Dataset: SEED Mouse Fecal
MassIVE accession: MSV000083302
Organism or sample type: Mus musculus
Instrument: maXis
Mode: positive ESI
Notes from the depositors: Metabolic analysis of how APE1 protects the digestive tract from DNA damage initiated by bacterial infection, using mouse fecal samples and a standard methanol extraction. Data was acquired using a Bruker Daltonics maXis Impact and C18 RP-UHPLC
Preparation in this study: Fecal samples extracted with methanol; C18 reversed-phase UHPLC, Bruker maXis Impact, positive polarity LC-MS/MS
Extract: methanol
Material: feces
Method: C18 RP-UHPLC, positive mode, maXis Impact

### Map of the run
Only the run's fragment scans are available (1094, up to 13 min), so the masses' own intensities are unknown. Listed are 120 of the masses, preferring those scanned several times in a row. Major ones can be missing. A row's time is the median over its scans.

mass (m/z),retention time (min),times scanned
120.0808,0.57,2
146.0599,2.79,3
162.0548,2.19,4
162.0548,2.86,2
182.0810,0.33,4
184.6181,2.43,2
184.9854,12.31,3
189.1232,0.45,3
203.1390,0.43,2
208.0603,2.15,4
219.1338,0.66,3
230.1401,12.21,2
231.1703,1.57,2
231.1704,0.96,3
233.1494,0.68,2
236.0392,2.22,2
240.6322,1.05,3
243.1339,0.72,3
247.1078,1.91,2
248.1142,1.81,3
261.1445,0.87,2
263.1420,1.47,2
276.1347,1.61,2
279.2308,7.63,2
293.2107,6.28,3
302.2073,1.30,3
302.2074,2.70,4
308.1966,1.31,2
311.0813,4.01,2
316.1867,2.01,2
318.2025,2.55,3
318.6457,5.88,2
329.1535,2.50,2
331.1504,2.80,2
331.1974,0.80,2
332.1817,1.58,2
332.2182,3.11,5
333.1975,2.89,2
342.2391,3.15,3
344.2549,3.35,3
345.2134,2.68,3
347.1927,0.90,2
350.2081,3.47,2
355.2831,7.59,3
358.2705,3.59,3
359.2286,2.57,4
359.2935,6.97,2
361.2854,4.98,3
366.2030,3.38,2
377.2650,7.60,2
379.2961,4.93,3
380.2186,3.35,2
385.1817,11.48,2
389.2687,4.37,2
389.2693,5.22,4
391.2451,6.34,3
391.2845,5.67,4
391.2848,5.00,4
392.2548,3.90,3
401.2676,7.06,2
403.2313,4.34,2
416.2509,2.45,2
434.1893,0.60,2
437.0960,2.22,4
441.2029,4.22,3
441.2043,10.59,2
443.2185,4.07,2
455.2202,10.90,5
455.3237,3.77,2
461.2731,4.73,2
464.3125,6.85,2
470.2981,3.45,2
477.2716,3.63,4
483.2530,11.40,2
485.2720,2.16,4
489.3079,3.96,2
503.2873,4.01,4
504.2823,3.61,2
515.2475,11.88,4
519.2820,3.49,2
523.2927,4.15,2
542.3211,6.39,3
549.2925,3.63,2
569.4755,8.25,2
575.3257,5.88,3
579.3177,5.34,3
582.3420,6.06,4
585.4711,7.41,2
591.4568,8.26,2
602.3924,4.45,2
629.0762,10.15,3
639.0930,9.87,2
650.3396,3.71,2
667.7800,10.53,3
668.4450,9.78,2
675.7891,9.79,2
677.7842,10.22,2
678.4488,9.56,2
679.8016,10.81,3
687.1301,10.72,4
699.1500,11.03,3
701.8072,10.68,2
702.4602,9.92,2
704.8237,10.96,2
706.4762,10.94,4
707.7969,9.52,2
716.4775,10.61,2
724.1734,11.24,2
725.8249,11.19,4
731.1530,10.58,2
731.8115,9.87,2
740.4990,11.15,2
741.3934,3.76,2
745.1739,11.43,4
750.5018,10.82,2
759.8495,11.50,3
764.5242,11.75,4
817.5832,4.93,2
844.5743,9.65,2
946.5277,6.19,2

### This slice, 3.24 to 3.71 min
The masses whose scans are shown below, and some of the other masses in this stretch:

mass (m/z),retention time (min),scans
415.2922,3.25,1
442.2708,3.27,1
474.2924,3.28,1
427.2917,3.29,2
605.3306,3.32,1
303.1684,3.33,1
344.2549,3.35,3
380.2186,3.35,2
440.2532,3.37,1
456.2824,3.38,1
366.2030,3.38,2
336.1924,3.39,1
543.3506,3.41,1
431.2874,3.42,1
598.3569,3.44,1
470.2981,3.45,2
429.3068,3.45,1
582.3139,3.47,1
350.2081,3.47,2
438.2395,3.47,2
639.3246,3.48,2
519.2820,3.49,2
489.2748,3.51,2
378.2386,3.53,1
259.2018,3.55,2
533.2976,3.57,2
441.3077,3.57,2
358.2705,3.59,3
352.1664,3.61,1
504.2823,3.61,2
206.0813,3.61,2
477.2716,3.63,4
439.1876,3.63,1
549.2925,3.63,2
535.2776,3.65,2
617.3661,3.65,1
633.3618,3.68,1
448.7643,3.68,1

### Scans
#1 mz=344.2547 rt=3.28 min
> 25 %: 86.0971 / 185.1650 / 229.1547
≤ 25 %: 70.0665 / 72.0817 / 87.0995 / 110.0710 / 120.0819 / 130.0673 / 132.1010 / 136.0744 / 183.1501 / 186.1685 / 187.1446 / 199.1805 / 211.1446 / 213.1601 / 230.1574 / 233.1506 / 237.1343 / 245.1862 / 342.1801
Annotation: Ion C17H34N3O4+, likely [M+H]+ of C17H33N3O4; structure open. Confidence 0.97. Likely class: Polypeptides.
Assigned peaks:
- 245.1862 = C12H25N2O3+ loss of C5H9NO
- 229.1547 = C11H21N2O3+ loss of C6H13NO
- 213.1601 = C11H21N2O2+ loss of C6H13NO2
- 211.1446 = C11H19N2O2+ loss of C6H15NO2
- 199.1805 = C11H23N2O+ loss of C6H11NO3
- 185.1650 = C10H21N2O+ loss of C7H13NO3
- 183.1501 = C10H19N2O+ loss of C7H15NO3
- 132.1010 = C6H14NO2+
- 110.0710 = C5H8N3+
- 86.0971 = C5H12N+
- 72.0817 = C4H10N+

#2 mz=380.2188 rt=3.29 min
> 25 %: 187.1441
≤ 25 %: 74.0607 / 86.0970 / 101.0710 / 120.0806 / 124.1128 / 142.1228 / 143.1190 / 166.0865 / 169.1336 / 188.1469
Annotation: Ion C19H30N3O5+, likely [M+H]+ of C19H29N3O5; structure open. Confidence 0.98. Likely class: Polypeptides.
Candidates for C19H29N3O5 [M+H]+, with the chance of each:
- Thr-Ile-Phe, CCC(C)C(NC(=O)C(N)C(C)O)C(=O)NC(Cc1ccccc1)C(=O)O: 0.44
- Thr-Leu-Phe, CC(C)CC(NC(=O)C(N)C(C)O)C(=O)NC(Cc1ccccc1)C(=O)O: 0.07
- not listed: 0.49
Assigned peaks:
- 187.1441 = C9H19N2O2+ loss of C10H11NO3
- 143.1190 = C7H15N2O+
- 142.1228 = C8H16NO+
- 101.0710 = C4H9N2O+
- 86.0970 = C5H12N+

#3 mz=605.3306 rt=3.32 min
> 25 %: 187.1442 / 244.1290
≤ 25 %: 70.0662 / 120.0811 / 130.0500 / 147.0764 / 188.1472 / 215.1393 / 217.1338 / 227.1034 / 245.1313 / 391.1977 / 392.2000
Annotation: Ion C29H45N6O8+, likely [M+H]+ of C29H44N6O8; structure open. Confidence 0.97. Likely class: Polypeptides.
Assigned peaks:
- 391.1977 = C19H27N4O5+
- 244.1290 = C10H18N3O4+
- 217.1338 = C13H17N2O+
- 215.1393 = C10H19N2O3+
- 187.1442 = C9H19N2O2+
- 147.0764 = C5H11N2O3+
- 130.0500 = C5H8NO3+

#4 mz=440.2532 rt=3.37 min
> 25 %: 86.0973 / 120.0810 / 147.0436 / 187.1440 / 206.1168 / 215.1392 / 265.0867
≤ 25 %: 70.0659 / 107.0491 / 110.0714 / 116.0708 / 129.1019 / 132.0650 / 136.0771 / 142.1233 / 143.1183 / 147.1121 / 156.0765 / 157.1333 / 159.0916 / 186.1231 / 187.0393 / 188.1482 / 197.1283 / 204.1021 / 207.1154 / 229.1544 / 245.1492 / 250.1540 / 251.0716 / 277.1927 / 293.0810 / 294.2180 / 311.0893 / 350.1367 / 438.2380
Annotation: Ion C25H34N3O4+, likely [M+H]+ of C25H33N3O4; structure open. Confidence 0.91.
Candidates for C25H33N3O4 [M+H]+, with the chance of each:
- O=C(C=Cc1ccc(O)cc1)NCCCCNCCCNC(=O)CCc1ccc(O)cc1 (in silico): 0.13
- O=C1CC(c2ccc(O)cc2)NCCCN(C(=O)CCc2ccc(O)cc2)CCCCN1 (in silico): 0.04
- not listed: 0.83
Assigned peaks:
- 294.2180 = C16H28N3O2+ loss of C9H6O2
- 277.1927 = C16H25N2O2+ loss of C9H9NO2
- 265.0867 = C17H13O3+ loss of C8H21N3O
- 251.0716 = C16H11O3+ loss of C9H23N3O
- 250.1540 = C13H20N3O2+ loss of C12H14O2
- 245.1492 = C11H21N2O4+ loss of C14H13N
- 229.1544 = C11H21N2O3+
- 215.1392 = C10H19N2O3+
- 207.1154 = C16H15+
- 206.1168 = C12H16NO2+
- 204.1021 = C12H14NO2+
- 197.1283 = C10H17N2O2+
- 187.1440 = C9H19N2O2+
- 187.0393 = C11H7O3+
- 186.1231 = C8H16N3O2+
- 159.0916 = C10H11N2+
- 157.1333 = C8H17N2O+
- 156.0765 = C6H10N3O2+
- 147.1121 = C6H15N2O2+
- 147.0436 = C9H7O2+
- 143.1183 = C7H15N2O+
- 142.1233 = C8H16NO+
- 132.0650 = C5H10NO3+
- 129.1019 = C6H13N2O+
- 116.0708 = C5H10NO2+
- 110.0714 = C5H8N3+
- 107.0491 = C7H7O+
- 86.0973 = C5H12N+
- 70.0659 = C4H8N+

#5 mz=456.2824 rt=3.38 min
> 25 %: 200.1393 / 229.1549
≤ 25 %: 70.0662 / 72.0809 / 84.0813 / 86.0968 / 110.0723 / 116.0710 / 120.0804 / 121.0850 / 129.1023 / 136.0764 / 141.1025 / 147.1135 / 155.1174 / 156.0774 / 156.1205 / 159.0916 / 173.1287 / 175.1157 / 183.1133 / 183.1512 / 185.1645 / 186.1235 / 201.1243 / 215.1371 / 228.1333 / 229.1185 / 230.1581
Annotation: Ion formula C21H38N5O6+; adduct and structure open. Confidence 0.90.
Assigned peaks:
- 229.1549 = C11H21N2O3+
- 229.1185 = C10H17N2O4+
- 228.1333 = C10H18N3O3+
- 201.1243 = C9H17N2O3+
- 200.1393 = C9H18N3O2+
- 186.1235 = C8H16N3O2+
- 183.1133 = C9H15N2O2+
- 173.1287 = C8H17N2O2+
- 159.0916 = C10H11N2+
- 156.0774 = C6H10N3O2+
- 155.1174 = C8H15N2O+
- 147.1135 = C6H15N2O2+
- 141.1025 = C7H13N2O+
- 136.0764 = C8H10NO+
- 129.1023 = C6H13N2O+
- 86.0968 = C5H12N+
- 72.0809 = C4H10N+
- 70.0662 = C4H8N+

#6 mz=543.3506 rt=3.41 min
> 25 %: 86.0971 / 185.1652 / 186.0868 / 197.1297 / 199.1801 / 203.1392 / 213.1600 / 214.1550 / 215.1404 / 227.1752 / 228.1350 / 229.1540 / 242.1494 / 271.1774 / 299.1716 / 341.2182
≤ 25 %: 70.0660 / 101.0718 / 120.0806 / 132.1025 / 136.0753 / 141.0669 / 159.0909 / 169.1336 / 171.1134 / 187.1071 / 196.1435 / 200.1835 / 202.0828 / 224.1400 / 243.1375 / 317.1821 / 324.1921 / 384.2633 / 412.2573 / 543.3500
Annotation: Ion C25H47N6O7+, likely [M+H]+ of C25H46N6O7; structure open. Confidence 0.96.
Assigned peaks:
- 543.3500 = C25H47N6O7+ precursor
- 384.2633 = C23H34N3O2+
- 341.2182 = C16H29N4O4+
- 324.1921 = C16H26N3O4+
- 317.1821 = C13H25N4O5+
- 299.1716 = C13H23N4O4+
- 271.1774 = C12H23N4O3+
- 243.1375 = C16H19O2+
- 242.1494 = C11H20N3O3+
- 229.1540 = C11H21N2O3+
- 228.1350 = C10H18N3O3+
- 227.1752 = C12H23N2O2+
- 224.1400 = C11H18N3O2+
- 215.1404 = C10H19N2O3+
- 214.1550 = C10H20N3O2+
- 213.1600 = C11H21N2O2+
- 203.1392 = C9H19N2O3+
- 202.0828 = C7H12N3O4+
- 199.1801 = C11H23N2O+
- 197.1297 = C10H17N2O2+
- 196.1435 = C10H18N3O+
- 187.1071 = C8H15N2O3+
- 186.0868 = C7H12N3O3+
- 185.1652 = C10H21N2O+
- 171.1134 = C8H15N2O2+
- 169.1336 = C9H17N2O+
- 159.0909 = C10H11N2+
- 141.0669 = C6H9N2O2+
- 136.0753 = C8H10NO+
- 132.1025 = C6H14NO2+
- 101.0718 = C4H9N2O+
- 86.0971 = C5H12N+
- 70.0660 = C4H8N+

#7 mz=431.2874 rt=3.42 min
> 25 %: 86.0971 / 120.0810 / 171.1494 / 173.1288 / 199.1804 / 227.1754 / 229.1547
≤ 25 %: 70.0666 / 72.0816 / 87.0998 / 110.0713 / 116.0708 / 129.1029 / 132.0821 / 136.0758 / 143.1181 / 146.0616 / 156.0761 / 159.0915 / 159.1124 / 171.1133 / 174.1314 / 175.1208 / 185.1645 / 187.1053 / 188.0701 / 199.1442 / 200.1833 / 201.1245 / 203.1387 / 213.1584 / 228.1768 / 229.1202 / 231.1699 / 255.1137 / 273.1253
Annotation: Ion C20H39N4O6+, likely [M+H]+ of C20H38N4O6; structure open. Confidence 0.95.
Assigned peaks:
- 231.1699 = C11H23N2O3+
- 229.1547 = C11H21N2O3+
- 227.1754 = C12H23N2O2+
- 213.1584 = C11H21N2O2+
- 203.1387 = C9H19N2O3+
- 201.1245 = C9H17N2O3+
- 199.1804 = C11H23N2O+
- 199.1442 = C10H19N2O2+
- 188.0701 = C11H10NO2+
- 185.1645 = C10H21N2O+
- 173.1288 = C8H17N2O2+
- 171.1494 = C9H19N2O+
- 171.1133 = C8H15N2O2+
- 159.1124 = C7H15N2O2+
- 159.0915 = C10H11N2+
- 156.0761 = C6H10N3O2+
- 143.1181 = C7H15N2O+
- 136.0758 = C8H10NO+
- 116.0708 = C5H10NO2+
- 110.0713 = C5H8N3+
- 86.0971 = C5H12N+
- 72.0816 = C4H10N+

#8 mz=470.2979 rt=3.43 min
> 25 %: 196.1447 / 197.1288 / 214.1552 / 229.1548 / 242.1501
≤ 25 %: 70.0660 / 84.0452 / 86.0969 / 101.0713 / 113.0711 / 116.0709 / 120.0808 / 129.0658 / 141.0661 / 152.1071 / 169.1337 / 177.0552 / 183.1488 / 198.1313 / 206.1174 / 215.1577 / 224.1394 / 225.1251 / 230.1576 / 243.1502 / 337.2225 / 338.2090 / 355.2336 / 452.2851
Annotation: Ion C22H40N5O6+, likely [M+H]+ of C22H39N5O6; structure open. Confidence 0.98.
Assigned peaks:
- 355.2336 = C17H31N4O4+ loss of C5H9NO2
- 337.2225 = C17H29N4O3+ loss of C5H11NO3
- 242.1501 = C11H20N3O3+
- 229.1548 = C11H21N2O3+
- 224.1394 = C11H18N3O2+
- 214.1552 = C10H20N3O2+
- 197.1288 = C10H17N2O2+
- 196.1447 = C10H18N3O+
- 169.1337 = C9H17N2O+
- 152.1071 = C9H14NO+
- 141.0661 = C6H9N2O2+
- 129.0658 = C5H9N2O2+
- 116.0709 = C5H10NO2+
- 113.0711 = C5H9N2O+
- 101.0713 = C4H9N2O+
- 86.0969 = C5H12N+
- 84.0452 = C4H6NO+
- 70.0660 = C4H8N+

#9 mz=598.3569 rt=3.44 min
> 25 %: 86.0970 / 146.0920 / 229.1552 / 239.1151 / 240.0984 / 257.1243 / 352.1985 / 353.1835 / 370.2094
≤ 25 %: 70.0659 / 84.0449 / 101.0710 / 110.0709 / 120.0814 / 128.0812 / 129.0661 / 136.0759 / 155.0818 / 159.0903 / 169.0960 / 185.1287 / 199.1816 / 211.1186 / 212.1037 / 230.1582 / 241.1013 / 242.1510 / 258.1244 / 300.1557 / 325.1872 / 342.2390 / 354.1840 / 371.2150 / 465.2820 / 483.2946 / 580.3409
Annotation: Ion C27H48N7O8+, likely [M+H]+ of C27H47N7O8; structure open. Confidence 0.97. Likely class: Polypeptides.
Assigned peaks:
- 370.2094 = C16H28N5O5+
- 258.1244 = C14H16N3O2+
- 242.1510 = C11H20N3O3+
- 229.1552 = C11H21N2O3+
- 212.1037 = C9H14N3O3+
- 199.1816 = C11H23N2O+
- 185.1287 = C9H17N2O2+
- 155.0818 = C7H11N2O2+
- 146.0920 = C5H12N3O2+
- 136.0759 = C8H10NO+
- 129.0661 = C5H9N2O2+
- 128.0812 = C5H10N3O+
- 110.0709 = C5H8N3+
- 101.0710 = C4H9N2O+
- 86.0970 = C5H12N+
- 84.0449 = C4H6NO+
- 70.0659 = C4H8N+

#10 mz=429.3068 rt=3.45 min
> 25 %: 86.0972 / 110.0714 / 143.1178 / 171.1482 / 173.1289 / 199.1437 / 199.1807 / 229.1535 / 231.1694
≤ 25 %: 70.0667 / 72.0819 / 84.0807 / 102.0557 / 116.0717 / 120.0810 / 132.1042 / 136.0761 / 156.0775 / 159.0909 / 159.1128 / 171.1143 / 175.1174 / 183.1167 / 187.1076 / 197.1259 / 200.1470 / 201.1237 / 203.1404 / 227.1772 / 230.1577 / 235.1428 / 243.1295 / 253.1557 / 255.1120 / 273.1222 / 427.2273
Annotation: Ion C21H41N4O5+, likely [M+H]+ of C21H40N4O5; structure open. This scan alone may not settle the call. Confidence 0.90.
Assigned peaks:
- 253.1557 = C13H21N2O3+ loss of C8H20N2O2
- 235.1428 = C13H19N2O2+
- 231.1694 = C11H23N2O3+ loss of C10H18N2O2
- 229.1535 = C11H21N2O3+
- 203.1404 = C9H19N2O3+
- 201.1237 = C9H17N2O3+
- 199.1807 = C11H23N2O+
- 199.1437 = C10H19N2O2+
- 187.1076 = C8H15N2O3+
- 183.1167 = C14H15+
- 173.1289 = C8H17N2O2+
- 171.1482 = C9H19N2O+
- 159.1128 = C7H15N2O2+
- 159.0909 = C10H11N2+
- 156.0775 = C6H10N3O2+
- 143.1178 = C7H15N2O+
- 136.0761 = C8H10NO+
- 116.0717 = C5H10NO2+
- 110.0714 = C5H8N3+
- 102.0557 = C4H8NO2+
- 86.0972 = C5H12N+
- 84.0807 = C5H10N+
- 72.0819 = C4H10N+

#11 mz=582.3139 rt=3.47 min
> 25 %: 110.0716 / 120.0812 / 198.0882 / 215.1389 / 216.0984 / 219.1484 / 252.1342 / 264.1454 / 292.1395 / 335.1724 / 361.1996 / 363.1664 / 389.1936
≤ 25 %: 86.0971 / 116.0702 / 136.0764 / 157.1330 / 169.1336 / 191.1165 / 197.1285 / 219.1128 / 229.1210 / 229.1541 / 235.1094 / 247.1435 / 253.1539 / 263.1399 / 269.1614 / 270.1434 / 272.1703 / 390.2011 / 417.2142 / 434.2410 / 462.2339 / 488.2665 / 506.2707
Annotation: Low-mass fragments fit 136.0764 C8H10NO+, 116.0702 C5H10NO2+, 86.0971 C5H12N+. No confident formula. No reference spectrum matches.

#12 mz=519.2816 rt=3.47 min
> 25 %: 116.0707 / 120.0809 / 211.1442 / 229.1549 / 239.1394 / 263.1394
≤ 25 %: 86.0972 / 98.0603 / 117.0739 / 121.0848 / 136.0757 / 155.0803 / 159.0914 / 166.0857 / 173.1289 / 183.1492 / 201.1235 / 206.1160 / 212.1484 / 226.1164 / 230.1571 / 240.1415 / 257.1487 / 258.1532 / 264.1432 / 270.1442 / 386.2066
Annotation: Ion C26H39N4O7+, likely [M+H]+ of C26H38N4O7; structure open. Confidence 0.90. Likely class: Carboxylic acids and derivatives.
Assigned peaks:
- 386.2066 = C21H28N3O4+ loss of C5H11NO3
- 270.1442 = C12H20N3O4+
- 263.1394 = C14H19N2O3+
- 257.1487 = C12H21N2O4+
- 239.1394 = C12H19N2O3+
- 229.1549 = C11H21N2O3+
- 211.1442 = C11H19N2O2+
- 201.1235 = C9H17N2O3+
- 183.1492 = C10H19N2O+
- 173.1289 = C8H17N2O2+
- 159.0914 = C10H11N2+
- 155.0803 = C7H11N2O2+
- 136.0757 = C8H10NO+
- 116.0707 = C5H10NO2+
- 86.0972 = C5H12N+

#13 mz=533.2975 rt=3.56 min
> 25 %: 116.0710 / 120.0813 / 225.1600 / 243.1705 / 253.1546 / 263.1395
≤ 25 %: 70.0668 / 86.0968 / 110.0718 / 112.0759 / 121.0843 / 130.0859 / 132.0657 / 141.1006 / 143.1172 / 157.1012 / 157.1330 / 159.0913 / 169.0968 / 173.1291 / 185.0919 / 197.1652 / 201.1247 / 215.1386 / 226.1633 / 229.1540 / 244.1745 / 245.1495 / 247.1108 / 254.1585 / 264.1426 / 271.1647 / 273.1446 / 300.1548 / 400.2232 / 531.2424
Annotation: Ion C27H41N4O7+, likely [M+H]+ of C27H40N4O7; structure open. Confidence 0.90.
Assigned peaks:
- 400.2232 = C22H30N3O4+ loss of C5H11NO3
- 300.1548 = C13H22N3O5+
- 273.1446 = C12H21N2O5+
- 271.1647 = C13H23N2O4+
- 263.1395 = C14H19N2O3+
- 253.1546 = C13H21N2O3+
- 247.1108 = C18H15O+
- 245.1495 = C11H21N2O4+
- 243.1705 = C12H23N2O3+
- 229.1540 = C11H21N2O3+
- 225.1600 = C12H21N2O2+
- 201.1247 = C9H17N2O3+
- 185.0919 = C8H13N2O3+
- 173.1291 = C8H17N2O2+
- 169.0968 = C8H13N2O2+
- 159.0913 = C10H11N2+
- 157.1330 = C8H17N2O+
- 157.1012 = C12H13+
- 132.0657 = C5H10NO3+
- 130.0859 = C6H12NO2+
- 116.0710 = C5H10NO2+
- 112.0759 = C6H10NO+
- 110.0718 = C5H8N3+
- 86.0968 = C5H12N+

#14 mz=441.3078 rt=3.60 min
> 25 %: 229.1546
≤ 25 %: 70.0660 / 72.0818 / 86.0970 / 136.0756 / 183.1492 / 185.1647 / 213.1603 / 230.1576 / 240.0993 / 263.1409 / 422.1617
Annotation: Ion C22H41N4O5+, likely [M+H]+ of C22H40N4O5; structure open. Confidence 0.93.
Candidates for C22H40N4O5 [M+H]+, with the chance of each:
- CCC(C)C(NC(=O)C1CCCN1C(=O)C(NC(=O)C(N)CC(C)C)C(C)C)C(=O)O (in silico): 0.04
- CC(C)CC(N)C(=O)NC(C(=O)N1CCCC1C(=O)NC(CC(C)C)C(=O)O)C(C)C (in silico): 0.03
- CCC(C)C(N)C(=O)NC(C(=O)N1CCCC1C(=O)NC(C(=O)O)C(C)CC)C(C)C (in silico): 0.03
- not listed: 0.90
Assigned peaks:
- 229.1546 = C11H21N2O3+
- 213.1603 = C11H21N2O2+
- 185.1647 = C10H21N2O+
- 183.1492 = C10H19N2O+
- 136.0756 = C8H10NO+
- 86.0970 = C5H12N+
- 72.0818 = C4H10N+
- 70.0660 = C4H8N+

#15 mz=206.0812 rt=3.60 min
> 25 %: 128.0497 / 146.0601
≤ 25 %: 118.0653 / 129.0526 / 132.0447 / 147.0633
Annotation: Ion C11H12NO3+, likely [M+H]+ of C11H11NO3; structure open. Confidence 0.75.
Assigned peaks:
- 146.0601 = C9H8NO+ loss of C2H4O2
- 132.0447 = C8H6NO+ loss of C3H6O2
- 128.0497 = C9H6N+ loss of C2H6O3
- 118.0653 = C8H8N+ loss of C3H4O3

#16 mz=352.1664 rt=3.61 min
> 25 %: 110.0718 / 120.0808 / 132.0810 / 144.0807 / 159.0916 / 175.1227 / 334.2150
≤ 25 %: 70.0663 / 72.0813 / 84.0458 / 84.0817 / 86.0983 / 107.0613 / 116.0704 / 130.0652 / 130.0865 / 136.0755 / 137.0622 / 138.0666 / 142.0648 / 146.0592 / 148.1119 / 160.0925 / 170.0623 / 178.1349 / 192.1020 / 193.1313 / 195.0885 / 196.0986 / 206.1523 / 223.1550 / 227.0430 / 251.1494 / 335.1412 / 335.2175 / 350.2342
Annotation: [M+H]+ of C20H21N3O3; probably Trp-Phe, NC(Cc1c[nH]c2ccccc12)C(=O)NC(Cc1ccccc1)C(=O)O or a near isomer. Confidence 0.84. Likely class: Carboxylic acids and derivatives.
Assigned peaks:
- 335.1412 = C20H19N2O3+ loss of NH3
- 196.0986 = C13H12N2+•
- 192.1020 = C11H14NO2+ loss of C9H8N2O
- 175.1227 = C11H15N2+ loss of C9H7NO3
- 159.0916 = C10H11N2+ loss of C10H11NO3
- 148.1119 = C10H14N+
- 146.0592 = C9H8NO+
- 144.0807 = C10H10N+
- 142.0648 = C10H8N+
- 136.0755 = C8H10NO+
- 132.0810 = C9H10N+
- 130.0865 = C6H12NO2+
- 130.0652 = C9H8N+
- 116.0704 = C5H10NO2+
- 110.0718 = C5H8N3+
- 107.0613 = C6H7N2+
- 84.0817 = C5H10N+
- 72.0813 = C4H10N+

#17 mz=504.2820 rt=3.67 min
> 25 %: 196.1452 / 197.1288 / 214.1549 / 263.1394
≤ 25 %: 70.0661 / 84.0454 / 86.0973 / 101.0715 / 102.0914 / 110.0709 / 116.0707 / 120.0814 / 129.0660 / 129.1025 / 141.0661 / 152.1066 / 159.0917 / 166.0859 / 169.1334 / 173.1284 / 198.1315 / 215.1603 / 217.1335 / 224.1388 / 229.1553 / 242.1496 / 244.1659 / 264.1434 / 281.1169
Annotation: Ion C25H38N5O6+, likely [M+H]+ of C25H37N5O6; structure open. Confidence 0.93.
Candidates for C25H37N5O6 [M+H]+, with the chance of each:
- CC(C)CC(NC(=O)C(N)CCC(N)=O)C(=O)N1CCCC1C(=O)NC(Cc1ccccc1)C(=O)O (in silico): 0.10
- CCC(C)C(NC(=O)C(N)CCC(N)=O)C(=O)N1CCCC1C(=O)NC(Cc1ccccc1)C(=O)O (in silico): 0.03
- not listed: 0.87
Assigned peaks:
- 263.1394 = C14H19N2O3+
- 244.1659 = C11H22N3O3+
- 242.1496 = C11H20N3O3+
- 224.1388 = C11H18N3O2+
- 217.1335 = C13H17N2O+
- 214.1549 = C10H20N3O2+
- 197.1288 = C10H17N2O2+
- 196.1452 = C10H18N3O+
- 173.1284 = C8H17N2O2+
- 169.1334 = C9H17N2O+
- 159.0917 = C10H11N2+
- 152.1066 = C9H14NO+
- 141.0661 = C6H9N2O2+
- 129.0660 = C5H9N2O2+
- 116.0707 = C5H10NO2+
- 102.0914 = C5H12NO+
- 86.0973 = C5H12N+
- 84.0454 = C4H6NO+
- 70.0661 = C4H8N+

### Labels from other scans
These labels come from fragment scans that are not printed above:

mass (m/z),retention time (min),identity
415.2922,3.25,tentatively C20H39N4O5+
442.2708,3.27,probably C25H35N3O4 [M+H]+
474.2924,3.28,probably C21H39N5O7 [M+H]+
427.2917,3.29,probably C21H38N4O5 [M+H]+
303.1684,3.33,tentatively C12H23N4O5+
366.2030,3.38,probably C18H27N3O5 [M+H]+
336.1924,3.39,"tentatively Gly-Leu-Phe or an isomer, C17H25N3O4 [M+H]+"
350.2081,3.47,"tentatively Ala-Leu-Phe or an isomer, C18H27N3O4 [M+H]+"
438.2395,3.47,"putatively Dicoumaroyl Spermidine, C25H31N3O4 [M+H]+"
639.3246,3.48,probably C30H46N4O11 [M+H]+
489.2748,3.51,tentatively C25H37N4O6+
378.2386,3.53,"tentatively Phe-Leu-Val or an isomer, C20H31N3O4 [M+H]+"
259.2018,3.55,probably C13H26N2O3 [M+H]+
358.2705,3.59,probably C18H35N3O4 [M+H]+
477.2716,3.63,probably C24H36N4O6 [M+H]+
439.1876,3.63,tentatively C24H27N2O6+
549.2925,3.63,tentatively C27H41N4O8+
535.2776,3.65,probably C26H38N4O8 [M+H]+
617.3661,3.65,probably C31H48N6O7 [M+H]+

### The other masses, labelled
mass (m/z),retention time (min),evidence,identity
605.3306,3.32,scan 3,probably C29H44N6O8 [M+H]+
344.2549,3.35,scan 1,probably C17H33N3O4 [M+H]+
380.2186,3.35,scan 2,probably C19H29N3O5 [M+H]+
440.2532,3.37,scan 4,probably C25H33N3O4 [M+H]+
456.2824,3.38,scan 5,C21H38N5O6+
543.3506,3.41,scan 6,probably C25H46N6O7 [M+H]+
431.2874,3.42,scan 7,probably C20H38N4O6 [M+H]+
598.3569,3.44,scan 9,probably C27H47N7O8 [M+H]+
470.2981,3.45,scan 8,probably C22H39N5O6 [M+H]+
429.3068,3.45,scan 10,probably C21H40N4O5 [M+H]+
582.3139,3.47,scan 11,unassigned
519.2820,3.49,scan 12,probably C26H38N4O7 [M+H]+
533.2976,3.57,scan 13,probably C27H40N4O7 [M+H]+
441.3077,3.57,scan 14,probably C22H40N4O5 [M+H]+
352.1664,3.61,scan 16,"likely Trp-Phe or an isomer, C20H21N3O3 [M+H]+"
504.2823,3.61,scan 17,probably C25H37N5O6 [M+H]+
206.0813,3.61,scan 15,probably C11H11NO3 [M+H]+
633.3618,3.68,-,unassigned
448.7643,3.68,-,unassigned